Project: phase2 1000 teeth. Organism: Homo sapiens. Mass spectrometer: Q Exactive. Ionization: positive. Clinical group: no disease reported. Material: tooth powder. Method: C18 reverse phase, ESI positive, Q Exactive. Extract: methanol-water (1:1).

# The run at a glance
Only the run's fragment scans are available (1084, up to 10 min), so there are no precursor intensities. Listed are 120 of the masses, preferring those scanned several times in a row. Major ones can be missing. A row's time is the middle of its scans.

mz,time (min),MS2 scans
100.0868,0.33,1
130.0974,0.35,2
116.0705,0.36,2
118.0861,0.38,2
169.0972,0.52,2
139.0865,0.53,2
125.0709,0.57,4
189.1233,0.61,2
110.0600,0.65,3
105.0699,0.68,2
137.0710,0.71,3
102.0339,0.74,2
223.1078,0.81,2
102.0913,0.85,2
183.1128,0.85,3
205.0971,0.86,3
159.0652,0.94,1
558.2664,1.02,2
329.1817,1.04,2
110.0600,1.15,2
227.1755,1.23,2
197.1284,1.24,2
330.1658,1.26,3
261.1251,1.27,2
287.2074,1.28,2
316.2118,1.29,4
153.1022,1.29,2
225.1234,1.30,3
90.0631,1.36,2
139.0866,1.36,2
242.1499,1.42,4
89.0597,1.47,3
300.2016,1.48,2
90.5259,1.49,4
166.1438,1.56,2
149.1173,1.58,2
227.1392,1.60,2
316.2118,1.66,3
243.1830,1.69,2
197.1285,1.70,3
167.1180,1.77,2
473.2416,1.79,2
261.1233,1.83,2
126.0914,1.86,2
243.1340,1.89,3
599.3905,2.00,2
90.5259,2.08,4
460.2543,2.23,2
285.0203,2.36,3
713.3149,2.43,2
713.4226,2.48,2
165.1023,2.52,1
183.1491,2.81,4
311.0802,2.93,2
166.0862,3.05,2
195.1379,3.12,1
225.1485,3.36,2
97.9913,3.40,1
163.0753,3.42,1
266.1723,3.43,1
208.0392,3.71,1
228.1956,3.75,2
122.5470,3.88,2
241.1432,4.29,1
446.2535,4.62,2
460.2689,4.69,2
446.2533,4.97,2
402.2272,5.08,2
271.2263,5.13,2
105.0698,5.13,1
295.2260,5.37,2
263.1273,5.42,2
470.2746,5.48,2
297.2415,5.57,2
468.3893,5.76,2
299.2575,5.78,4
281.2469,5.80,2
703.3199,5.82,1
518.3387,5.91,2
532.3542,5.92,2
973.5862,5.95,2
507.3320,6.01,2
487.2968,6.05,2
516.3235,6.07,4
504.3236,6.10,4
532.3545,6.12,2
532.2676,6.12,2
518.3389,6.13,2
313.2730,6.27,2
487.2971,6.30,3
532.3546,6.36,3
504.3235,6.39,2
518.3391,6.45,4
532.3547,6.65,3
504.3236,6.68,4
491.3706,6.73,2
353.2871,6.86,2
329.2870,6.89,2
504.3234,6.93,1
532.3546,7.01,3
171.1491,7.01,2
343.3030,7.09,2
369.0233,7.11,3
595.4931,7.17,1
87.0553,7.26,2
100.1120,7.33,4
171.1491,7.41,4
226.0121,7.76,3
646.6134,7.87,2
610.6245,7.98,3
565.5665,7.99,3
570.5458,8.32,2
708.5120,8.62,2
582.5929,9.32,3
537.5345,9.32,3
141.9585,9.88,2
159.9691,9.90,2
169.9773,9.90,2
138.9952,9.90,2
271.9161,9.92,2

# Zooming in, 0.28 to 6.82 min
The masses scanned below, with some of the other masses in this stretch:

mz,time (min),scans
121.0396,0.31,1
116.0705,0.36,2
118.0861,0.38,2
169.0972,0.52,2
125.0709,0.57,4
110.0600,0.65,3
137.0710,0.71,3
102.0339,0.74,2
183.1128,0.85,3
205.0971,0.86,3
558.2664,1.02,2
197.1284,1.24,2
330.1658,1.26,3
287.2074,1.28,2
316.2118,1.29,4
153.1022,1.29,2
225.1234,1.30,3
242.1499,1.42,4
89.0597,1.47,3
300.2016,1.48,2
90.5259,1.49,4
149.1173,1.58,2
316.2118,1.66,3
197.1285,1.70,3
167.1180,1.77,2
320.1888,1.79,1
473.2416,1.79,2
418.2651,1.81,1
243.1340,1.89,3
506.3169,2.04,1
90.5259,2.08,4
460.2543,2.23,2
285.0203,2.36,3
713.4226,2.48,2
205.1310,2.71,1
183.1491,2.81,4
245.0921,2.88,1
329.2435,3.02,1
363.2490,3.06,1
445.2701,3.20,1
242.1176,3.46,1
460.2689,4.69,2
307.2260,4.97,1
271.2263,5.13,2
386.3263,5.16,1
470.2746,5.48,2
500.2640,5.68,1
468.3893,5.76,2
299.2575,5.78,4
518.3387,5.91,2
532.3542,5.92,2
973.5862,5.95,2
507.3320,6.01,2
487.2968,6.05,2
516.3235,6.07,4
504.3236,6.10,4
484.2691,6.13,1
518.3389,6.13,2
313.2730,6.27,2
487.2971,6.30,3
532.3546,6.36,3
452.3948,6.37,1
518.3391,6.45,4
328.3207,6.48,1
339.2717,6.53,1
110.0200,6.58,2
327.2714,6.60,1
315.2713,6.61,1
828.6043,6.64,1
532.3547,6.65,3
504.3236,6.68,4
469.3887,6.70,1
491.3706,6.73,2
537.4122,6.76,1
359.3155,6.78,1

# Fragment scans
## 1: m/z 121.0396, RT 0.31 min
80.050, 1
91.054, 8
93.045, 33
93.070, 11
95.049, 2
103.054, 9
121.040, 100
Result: Composition C6H5N2O+; not identified further.
Peak assignments: 93.045 = C5H5N2+ (loss of CO); 121.040 = C6H5N2O+ (precursor)

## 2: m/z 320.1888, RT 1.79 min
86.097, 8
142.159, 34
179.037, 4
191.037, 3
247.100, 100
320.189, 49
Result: [M+H]+, C18H26ClN3, CCN(CC)CCCC(C)Nc1ccnc2cc(Cl)ccc12, Chloroquine [level 2] Stereochemistry is not determined. Compound class: Organoheterocyclic compounds / Quinolines and derivatives.
Peak assignments: 86.097 = C5H12N+ (piece *CN(CC)CC); 142.159 = C9H20N+ (piece *C(C)CCCN(CC)CC); 179.037 = C9H8ClN2+ (piece *Nc1ccnc2cc(Cl)ccc12); 191.037 = C10H8ClN2+; 247.100 = C14H16ClN2+ (piece *CCCC(C)Nc1ccnc2cc(Cl)ccc12); 320.189 = C18H27ClN3+ (precursor)

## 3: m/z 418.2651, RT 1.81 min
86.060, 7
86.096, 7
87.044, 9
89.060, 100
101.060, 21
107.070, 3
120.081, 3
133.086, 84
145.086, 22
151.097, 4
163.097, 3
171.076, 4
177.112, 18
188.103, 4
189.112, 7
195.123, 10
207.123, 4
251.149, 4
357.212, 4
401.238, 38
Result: Ion C17H40NO10+, likely [M+NH4]+ of C17H36O10; structure open. Class: Glycerolipids.
Structure candidates for C17H36O10 [M+NH4]+, most likely first: OCCOCCOCCOCCOCCOCC(O)COCCOCCO (in silico), p=8%; OCCOCCOCCOCCOCC(O)COCCOCCOCCO (in silico), p=7%; something else, p=85%
Peak assignments: 87.044 = C4H7O2+; 89.060 = C4H9O2+; 101.060 = C5H9O2+; 133.086 = C6H13O3+; 145.086 = C7H13O3+; 151.097 = C6H15O4+; 177.112 = C8H17O4+; 189.112 = C9H17O4+; 195.123 = C8H19O5+; 357.212 = C15H33O9+ (loss of C2H7NO); 401.238 = C17H37O10+ (loss of NH3)

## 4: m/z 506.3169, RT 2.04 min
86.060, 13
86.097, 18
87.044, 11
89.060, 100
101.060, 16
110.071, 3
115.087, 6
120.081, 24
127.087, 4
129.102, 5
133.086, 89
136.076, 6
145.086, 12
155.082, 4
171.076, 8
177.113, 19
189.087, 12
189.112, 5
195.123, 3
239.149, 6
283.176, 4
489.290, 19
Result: Composition C21H48NO12+; not identified further.
Peak assignments: 87.044 = C4H7O2+; 89.060 = C4H9O2+; 101.060 = C5H9O2+; 133.086 = C6H13O3+; 145.086 = C7H13O3+; 177.113 = C8H17O4+; 189.112 = C9H17O4+; 239.149 = C10H23O6+; 489.290 = C21H45O12+ (loss of NH3)

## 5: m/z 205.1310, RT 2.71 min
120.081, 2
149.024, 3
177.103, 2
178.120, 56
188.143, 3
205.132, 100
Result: Composition C10H18N2NaO+; not identified further.
Peak assignments: 178.120 = C9H17NNaO+ (loss of HCN); 205.132 = C10H18N2NaO+ (precursor)

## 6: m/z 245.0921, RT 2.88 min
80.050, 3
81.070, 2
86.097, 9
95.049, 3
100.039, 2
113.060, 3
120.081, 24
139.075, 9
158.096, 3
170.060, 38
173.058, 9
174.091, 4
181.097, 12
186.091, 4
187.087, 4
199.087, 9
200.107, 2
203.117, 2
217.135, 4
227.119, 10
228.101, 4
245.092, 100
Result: Best ion formula, uncertain: C13H13N2O3+.
Peak assignments: 80.050 = C5H6N+; 81.070 = C6H9+; 95.049 = C6H7O+; 100.039 = C4H6NO2+; 113.060 = C6H9O2+; 120.081 = C8H10N+; 158.096 = C11H12N+ (loss of C2HNO3); 170.060 = C11H8NO+ (loss of C2H5NO2); 174.091 = C11H12NO+ (loss of C2HNO2); 186.091 = C12H12NO+ (loss of CHNO2); 187.087 = C11H11N2O+ (loss of C2H2O2); 199.087 = C12H11N2O+ (loss of CH2O2); 245.092 = C13H13N2O3+ (precursor)

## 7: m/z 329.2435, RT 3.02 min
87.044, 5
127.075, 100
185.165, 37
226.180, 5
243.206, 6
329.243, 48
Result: Best ion formula, uncertain: C17H33N2O4+.
Peak assignments: 87.044 = C4H7O2+; 127.075 = C7H11O2+; 185.165 = C10H21N2O+; 226.180 = C13H24NO2+; 243.206 = C13H27N2O2+ (loss of C4H6O2); 329.243 = C17H33N2O4+ (precursor)

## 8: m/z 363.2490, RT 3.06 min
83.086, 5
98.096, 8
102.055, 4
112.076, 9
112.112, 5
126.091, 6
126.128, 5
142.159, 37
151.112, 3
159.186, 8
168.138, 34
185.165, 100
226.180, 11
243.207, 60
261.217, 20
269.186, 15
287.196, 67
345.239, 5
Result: Ion C17H35N2O6+, likely [M+H]+ of C17H34N2O6; structure open.
Structure candidates for C17H34N2O6 [M+H]+, most likely first: O=C(NCCCCCCCCCNC(=O)OCCCO)OCCCO (in silico), p=15%; something else, p=85%
Peak assignments: 83.086 = C6H11+; 98.096 = C6H12N+; 102.055 = C4H8NO2+; 112.076 = C6H10NO+; 112.112 = C7H14N+; 126.091 = C7H12NO+; 126.128 = C8H16N+; 142.159 = C9H20N+; 159.186 = C9H23N2+; 168.138 = C10H18NO+; 185.165 = C10H21N2O+; 226.180 = C13H24NO2+; 243.207 = C13H27N2O2+; 261.217 = C13H29N2O3+; 269.186 = C14H25N2O3+; 287.196 = C14H27N2O4+ (loss of C3H8O2); 345.239 = C17H33N2O5+ (loss of H2O)

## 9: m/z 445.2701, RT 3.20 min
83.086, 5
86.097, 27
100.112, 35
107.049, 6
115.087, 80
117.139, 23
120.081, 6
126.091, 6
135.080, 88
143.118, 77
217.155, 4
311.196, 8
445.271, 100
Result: Ion C25H37N2O5+, likely [M+H]+ of C25H36N2O5; structure open. Class: Benzene and substituted derivatives.
Structure candidates for C25H36N2O5 [M+H]+, most likely first: CC(C)(c1ccc(O)cc1)c1ccc(OCC(O)COC(=O)NCCCCCCN)cc1 (in silico), p=21%; something else, p=79%
Peak assignments: 83.086 = C6H11+; 86.097 = C5H12N+; 100.112 = C6H14N+; 107.049 = C7H7O+; 115.087 = C5H11N2O+; 117.139 = C6H17N2+; 120.081 = C8H10N+; 126.091 = C7H12NO+; 135.080 = C9H11O+; 143.118 = C7H15N2O+; 217.155 = C10H21N2O3+; 311.196 = C16H27N2O4+; 445.271 = C25H37N2O5+ (precursor)

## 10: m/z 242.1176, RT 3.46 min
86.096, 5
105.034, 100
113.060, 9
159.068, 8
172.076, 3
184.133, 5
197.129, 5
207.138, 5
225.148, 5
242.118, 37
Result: Composition C15H16NO2+; not identified further.
Peak assignments: 105.034 = C7H5O+; 113.060 = C6H9O2+; 242.118 = C15H16NO2+ (precursor)

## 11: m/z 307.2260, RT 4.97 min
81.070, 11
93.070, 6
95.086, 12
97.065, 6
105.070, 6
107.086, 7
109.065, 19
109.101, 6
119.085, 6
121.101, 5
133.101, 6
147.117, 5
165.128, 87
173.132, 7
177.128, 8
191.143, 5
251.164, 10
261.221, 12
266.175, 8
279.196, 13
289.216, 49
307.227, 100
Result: Composition C19H31O3+; not identified further.
Peak assignments: 81.070 = C6H9+; 93.070 = C7H9+; 95.086 = C7H11+; 97.065 = C6H9O+; 105.070 = C8H9+; 107.086 = C8H11+; 109.065 = C7H9O+; 109.101 = C8H13+; 119.085 = C9H11+; 121.101 = C9H13+; 133.101 = C10H13+; 147.117 = C11H15+; 165.128 = C11H17O+; 173.132 = C13H17+; 177.128 = C12H17O+; 191.143 = C13H19O+; 251.164 = C15H23O3+ (loss of C4H8); 261.221 = C18H29O+ (loss of CH2O2); 279.196 = C17H27O3+ (loss of C2H4); 289.216 = C19H29O2+ (loss of H2O); 307.227 = C19H31O3+ (precursor)

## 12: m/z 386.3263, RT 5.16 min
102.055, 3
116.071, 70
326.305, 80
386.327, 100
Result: Composition C22H44NO4+; not identified further.
Peak assignments: 116.071 = C5H10NO2+; 326.305 = C20H40NO2+ (loss of C2H4O2); 386.327 = C22H44NO4+ (precursor)

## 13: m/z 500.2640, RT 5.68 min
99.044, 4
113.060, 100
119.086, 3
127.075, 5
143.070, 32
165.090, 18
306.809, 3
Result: Ion C28H38NO7+, likely [M+NH4]+ of C28H34O7; structure open.
Structure candidates for C28H34O7 [M+NH4]+, most likely first: C=C(C)C(=O)OCCOc1ccc(C(C)(C)c2ccc(OCC(O)COC(=O)C(=C)C)cc2)cc1, p=14%; C=C(C)C(=O)OCCOc1ccc(C(C)(C)c2ccc(OCCOC(=O)C(=C)COC)cc2)cc1 (in silico), p=6%; something else, p=80%
Peak assignments: 99.044 = C5H7O2+; 113.060 = C6H9O2+; 127.075 = C7H11O2+; 143.070 = C7H11O3+; 165.090 = C10H13O2+

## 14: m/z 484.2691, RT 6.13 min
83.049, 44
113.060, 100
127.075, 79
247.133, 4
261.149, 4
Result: Ion C28H38NO6+, likely [M+NH4]+ of C28H34O6; structure open. Class: Benzene and substituted derivatives.
Structure candidates for C28H34O6 [M+NH4]+, most likely first: C=C(C)C(=O)OCCOc1ccc(C(C)(C)c2ccc(OCCOC(=O)C(C)=CC)cc2)cc1 (in silico), p=19%; something else, p=81%
Peak assignments: 83.049 = C5H7O+; 113.060 = C6H9O2+; 127.075 = C7H11O2+; 261.149 = C16H21O3+

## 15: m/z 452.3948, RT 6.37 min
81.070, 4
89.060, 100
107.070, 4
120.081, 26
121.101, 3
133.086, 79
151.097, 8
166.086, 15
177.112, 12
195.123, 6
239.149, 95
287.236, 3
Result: Composition C24H54NO6+; not identified further. Class: Organooxygen compounds.
Peak assignments: 151.097 = C6H15O4+; 195.123 = C8H19O5+; 239.149 = C10H23O6+

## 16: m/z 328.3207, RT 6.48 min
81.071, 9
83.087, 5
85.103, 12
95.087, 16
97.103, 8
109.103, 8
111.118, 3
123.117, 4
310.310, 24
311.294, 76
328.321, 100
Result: Ion C20H42NO2+, likely [M+H]+ of C20H41NO2; structure open. A better scan would help confirm this.
Structure candidates for C20H41NO2 [M+H]+, most likely first: N-(1-hydroxy-2-methylpropan-2-yl)hexadecanamide, CCCCCCCCCCCCCCCC(=O)NC(C)(C)CO, p=6%; (2-amino-2-methylpropyl) hexadecanoate, CCCCCCCCCCCCCCCC(=O)OCC(C)(C)N, p=5%; something else, p=89%
Peak assignments: 123.117 = C9H15+; 310.310 = C20H40NO+ (loss of H2O); 311.294 = C20H39O2+ (loss of NH3); 328.321 = C20H42NO2+ (precursor)

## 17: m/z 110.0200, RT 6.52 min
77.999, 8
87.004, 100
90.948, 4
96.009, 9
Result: Likely inorganic or metal-containing ion.

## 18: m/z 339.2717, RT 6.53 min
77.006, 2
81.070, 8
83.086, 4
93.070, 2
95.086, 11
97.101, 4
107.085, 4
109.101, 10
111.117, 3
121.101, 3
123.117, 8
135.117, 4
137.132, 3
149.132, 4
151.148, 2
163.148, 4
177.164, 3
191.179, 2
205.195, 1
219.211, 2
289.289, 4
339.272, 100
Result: Ranked ion formulas (unconfirmed): C21H39OS+ 0.84. Assuming C21H39OS+: assigned product ions: 289.289 C21H37+, 219.211 C16H27+, 205.195 C15H25+, 191.179 C14H23+, 177.164 C13H21+, 163.148 C12H19+, 151.148 C11H19+, 149.132 C11H17+, 137.132 C10H17+, 135.117 C10H15+, 123.117 C9H15+, 121.101 C9H13+, 111.117 C8H15+, 109.101 C8H13+, 107.085 C8H11+, 97.101 C7H13+, 95.086 C7H11+, 93.070 C7H9+, 83.086 C6H11+, 81.070 C6H9+, 77.006 C2H5OS+.

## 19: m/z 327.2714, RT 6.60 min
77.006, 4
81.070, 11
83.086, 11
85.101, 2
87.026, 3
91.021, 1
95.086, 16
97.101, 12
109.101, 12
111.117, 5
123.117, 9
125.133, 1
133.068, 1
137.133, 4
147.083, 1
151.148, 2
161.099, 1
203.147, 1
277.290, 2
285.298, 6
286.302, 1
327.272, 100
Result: Best ion formula, uncertain: C20H39OS+.
Peak assignments: 77.006 = C2H5OS+; 81.070 = C6H9+; 83.086 = C6H11+; 85.101 = C6H13+; 87.026 = C4H7S+; 91.021 = C3H7OS+; 95.086 = C7H11+; 97.101 = C7H13+; 109.101 = C8H13+; 111.117 = C8H15+; 123.117 = C9H15+; 125.133 = C9H17+; 133.068 = C6H13OS+; 137.133 = C10H17+; 147.083 = C7H15OS+; 151.148 = C11H19+; 161.099 = C8H17OS+; 203.147 = C11H23OS+; 277.290 = C20H37+ (loss of H2OS); 327.272 = C20H39OS+ (precursor)

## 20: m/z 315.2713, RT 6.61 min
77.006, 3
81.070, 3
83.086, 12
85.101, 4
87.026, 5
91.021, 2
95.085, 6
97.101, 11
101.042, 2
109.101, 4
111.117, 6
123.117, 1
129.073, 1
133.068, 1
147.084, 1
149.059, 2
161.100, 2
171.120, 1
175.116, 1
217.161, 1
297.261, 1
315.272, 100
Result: Ion C19H39OS+, likely [M+H]+ of C19H38OS; structure open.
Peak assignments: 77.006 = C2H5OS+; 81.070 = C6H9+; 83.086 = C6H11+; 85.101 = C6H13+; 87.026 = C4H7S+; 91.021 = C3H7OS+; 95.085 = C7H11+; 97.101 = C7H13+; 101.042 = C5H9S+; 109.101 = C8H13+; 111.117 = C8H15+; 123.117 = C9H15+; 129.073 = C7H13S+; 133.068 = C6H13OS+; 147.084 = C7H15OS+; 161.100 = C8H17OS+; 171.120 = C10H19S+; 175.116 = C9H19OS+; 297.261 = C19H37S+ (loss of H2O); 315.272 = C19H39OS+ (precursor)

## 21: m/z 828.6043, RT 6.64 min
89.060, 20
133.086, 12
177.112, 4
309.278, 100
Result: Tentatively CCCCCCCCC=CCCCCCCCC(=O)OCCOCCOCCOCCOCCOCCOCCOCCOCCOCCOCCOCCO or a related isomer (C42H82O14, [M+NH4]+).
Peak assignments: 89.060 = C4H9O2+; 133.086 = C6H13O3+; 309.278 = C20H37O2+

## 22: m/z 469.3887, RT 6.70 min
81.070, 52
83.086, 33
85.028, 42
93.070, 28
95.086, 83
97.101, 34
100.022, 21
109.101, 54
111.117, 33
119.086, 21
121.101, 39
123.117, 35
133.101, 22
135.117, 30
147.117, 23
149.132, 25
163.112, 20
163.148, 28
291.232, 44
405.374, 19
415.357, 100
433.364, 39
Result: Best ion formula, uncertain: C28H53O5+. A better scan would help confirm this.
Peak assignments: 81.070 = C6H9+; 83.086 = C6H11+; 85.028 = C4H5O2+; 93.070 = C7H9+; 95.086 = C7H11+; 97.101 = C7H13+; 109.101 = C8H13+; 111.117 = C8H15+; 119.086 = C9H11+; 121.101 = C9H13+; 123.117 = C9H15+; 133.101 = C10H13+; 135.117 = C10H15+; 147.117 = C11H15+; 149.132 = C11H17+; 163.112 = C11H15O+; 163.148 = C12H19+; 405.374 = C27H49O2+ (loss of CH2O2 + H2O); 415.357 = C28H47O2+ (loss of 3 H2O)

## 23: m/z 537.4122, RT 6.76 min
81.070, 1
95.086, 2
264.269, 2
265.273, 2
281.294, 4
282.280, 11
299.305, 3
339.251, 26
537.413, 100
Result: Best ion formula, uncertain: C30H58NaO6+.
Peak assignments: 95.086 = C7H11+; 339.251 = C18H36NaO4+; 537.413 = C30H58NaO6+ (precursor)

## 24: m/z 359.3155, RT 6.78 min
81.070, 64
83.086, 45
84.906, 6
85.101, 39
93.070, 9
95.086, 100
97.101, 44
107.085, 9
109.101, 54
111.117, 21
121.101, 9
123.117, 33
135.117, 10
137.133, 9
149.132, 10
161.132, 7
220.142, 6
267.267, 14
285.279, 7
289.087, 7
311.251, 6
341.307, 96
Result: Likely the lipid MG 18:0 (C21H42O4, [M+H]+).
Peak assignments: 81.070 = C6H9+; 83.086 = C6H11+; 85.101 = C6H13+; 93.070 = C7H9+; 95.086 = C7H11+; 97.101 = C7H13+; 107.085 = C8H11+; 109.101 = C8H13+; 111.117 = C8H15+; 121.101 = C9H13+; 123.117 = C9H15+; 135.117 = C10H15+; 137.133 = C10H17+; 149.132 = C11H17+; 161.132 = C12H17+; 267.267 = C18H35O+ (loss of C3H8O3); 285.279 = C18H37O2+ (loss of C3H6O2)

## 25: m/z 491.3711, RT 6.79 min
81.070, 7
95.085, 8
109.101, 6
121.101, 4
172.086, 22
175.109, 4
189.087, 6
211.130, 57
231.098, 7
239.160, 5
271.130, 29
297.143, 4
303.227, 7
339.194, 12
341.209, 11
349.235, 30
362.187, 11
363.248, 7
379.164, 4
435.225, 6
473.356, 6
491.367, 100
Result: Low-mass fragments fit 121.101 C9H13+, 109.101 C8H13+, 95.085 C7H11+, 81.070 C6H9+.

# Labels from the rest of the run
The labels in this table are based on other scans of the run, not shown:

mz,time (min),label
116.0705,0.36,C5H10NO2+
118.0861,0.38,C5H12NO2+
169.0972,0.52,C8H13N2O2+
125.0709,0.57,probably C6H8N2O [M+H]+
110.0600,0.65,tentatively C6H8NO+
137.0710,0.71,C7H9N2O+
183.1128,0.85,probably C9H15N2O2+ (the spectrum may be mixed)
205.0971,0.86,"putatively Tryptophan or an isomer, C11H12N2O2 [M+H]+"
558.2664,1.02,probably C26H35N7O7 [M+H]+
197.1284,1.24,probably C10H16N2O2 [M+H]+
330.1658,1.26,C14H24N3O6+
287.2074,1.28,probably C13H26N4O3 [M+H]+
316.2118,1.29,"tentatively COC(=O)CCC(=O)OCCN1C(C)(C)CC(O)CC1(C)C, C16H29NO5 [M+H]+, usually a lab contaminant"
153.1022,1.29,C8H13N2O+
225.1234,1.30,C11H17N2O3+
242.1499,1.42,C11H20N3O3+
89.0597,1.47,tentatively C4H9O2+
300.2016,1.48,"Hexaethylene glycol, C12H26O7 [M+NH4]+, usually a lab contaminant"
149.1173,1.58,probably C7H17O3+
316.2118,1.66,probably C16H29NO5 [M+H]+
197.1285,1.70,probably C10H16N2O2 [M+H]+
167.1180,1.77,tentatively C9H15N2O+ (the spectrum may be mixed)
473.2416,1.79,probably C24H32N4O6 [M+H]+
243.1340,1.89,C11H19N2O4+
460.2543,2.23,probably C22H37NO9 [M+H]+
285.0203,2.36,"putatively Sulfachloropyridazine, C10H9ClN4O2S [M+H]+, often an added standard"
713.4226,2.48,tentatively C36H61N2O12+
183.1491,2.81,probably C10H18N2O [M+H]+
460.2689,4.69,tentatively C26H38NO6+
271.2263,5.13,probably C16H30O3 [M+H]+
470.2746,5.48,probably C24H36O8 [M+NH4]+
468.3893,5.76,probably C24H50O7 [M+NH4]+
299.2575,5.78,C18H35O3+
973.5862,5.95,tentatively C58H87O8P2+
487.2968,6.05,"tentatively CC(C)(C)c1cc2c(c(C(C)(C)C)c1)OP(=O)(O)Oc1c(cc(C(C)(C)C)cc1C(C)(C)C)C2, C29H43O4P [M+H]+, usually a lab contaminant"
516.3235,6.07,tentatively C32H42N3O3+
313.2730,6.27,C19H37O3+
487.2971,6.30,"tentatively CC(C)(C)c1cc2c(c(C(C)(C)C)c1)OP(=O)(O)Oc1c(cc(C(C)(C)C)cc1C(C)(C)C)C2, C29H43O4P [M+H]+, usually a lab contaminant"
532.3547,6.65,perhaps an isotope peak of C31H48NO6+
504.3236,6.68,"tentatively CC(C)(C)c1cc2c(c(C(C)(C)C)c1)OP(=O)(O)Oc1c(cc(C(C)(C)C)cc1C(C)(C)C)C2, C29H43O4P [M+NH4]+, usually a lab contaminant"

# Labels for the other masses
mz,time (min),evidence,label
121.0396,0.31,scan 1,C6H5N2O+
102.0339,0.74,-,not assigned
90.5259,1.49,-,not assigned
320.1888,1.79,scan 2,"putatively Chloroquine, C18H26ClN3 [M+H]+"
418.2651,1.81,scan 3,probably C17H36O10 [M+NH4]+
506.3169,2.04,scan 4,C21H48NO12+
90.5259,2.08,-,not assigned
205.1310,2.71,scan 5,C10H18N2NaO+
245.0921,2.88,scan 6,tentatively C13H13N2O3+
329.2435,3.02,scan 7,tentatively C17H33N2O4+
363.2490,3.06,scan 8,probably C17H34N2O6 [M+H]+
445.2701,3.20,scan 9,probably C25H36N2O5 [M+H]+
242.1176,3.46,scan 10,C15H16NO2+
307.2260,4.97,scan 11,C19H31O3+
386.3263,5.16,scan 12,C22H44NO4+
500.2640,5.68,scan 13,probably C28H34O7 [M+NH4]+
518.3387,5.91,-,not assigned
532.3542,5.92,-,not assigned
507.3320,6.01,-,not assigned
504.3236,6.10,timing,"probably [M+NH4]+ of the molecule that gives 487.2968 (C29H43O4P), usually a lab contaminant"
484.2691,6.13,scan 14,probably C28H34O6 [M+NH4]+
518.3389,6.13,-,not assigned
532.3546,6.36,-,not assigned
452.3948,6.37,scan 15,C24H54NO6+
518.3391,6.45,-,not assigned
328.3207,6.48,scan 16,probably C20H41NO2 [M+H]+
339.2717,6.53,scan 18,not assigned
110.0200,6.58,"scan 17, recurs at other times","probably an inorganic or metal-containing ion (perhaps background, or a peak's tail)"
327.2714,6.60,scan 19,tentatively C20H39OS+
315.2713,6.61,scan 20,probably C19H38OS [M+H]+
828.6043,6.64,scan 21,"tentatively CCCCCCCCC=CCCCCCCCC(=O)OCCOCCOCCOCCOCCOCCOCCOCCOCCOCCOCCOCCO or an isomer, C42H82O14 [M+NH4]+, usually a lab contaminant"
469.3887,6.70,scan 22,tentatively C28H53O5+
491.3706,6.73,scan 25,not assigned
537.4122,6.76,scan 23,tentatively C30H58NaO6+
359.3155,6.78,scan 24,"likely MG 18:0, C21H42O4 [M+H]+"

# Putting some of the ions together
- At 6.05 min, 2 masses probably come from one molecule, tentatively CC(C)(C)c1cc2c(c(C(C)(C)C)c1)OP(=O)(O)Oc1c(cc(C(C)(C)C)cc1C(C)(C)C)C2 (C29H43O4P), usually a lab contaminant: 487.2968 [M+H]+ and 504.3236 [M+NH4]+.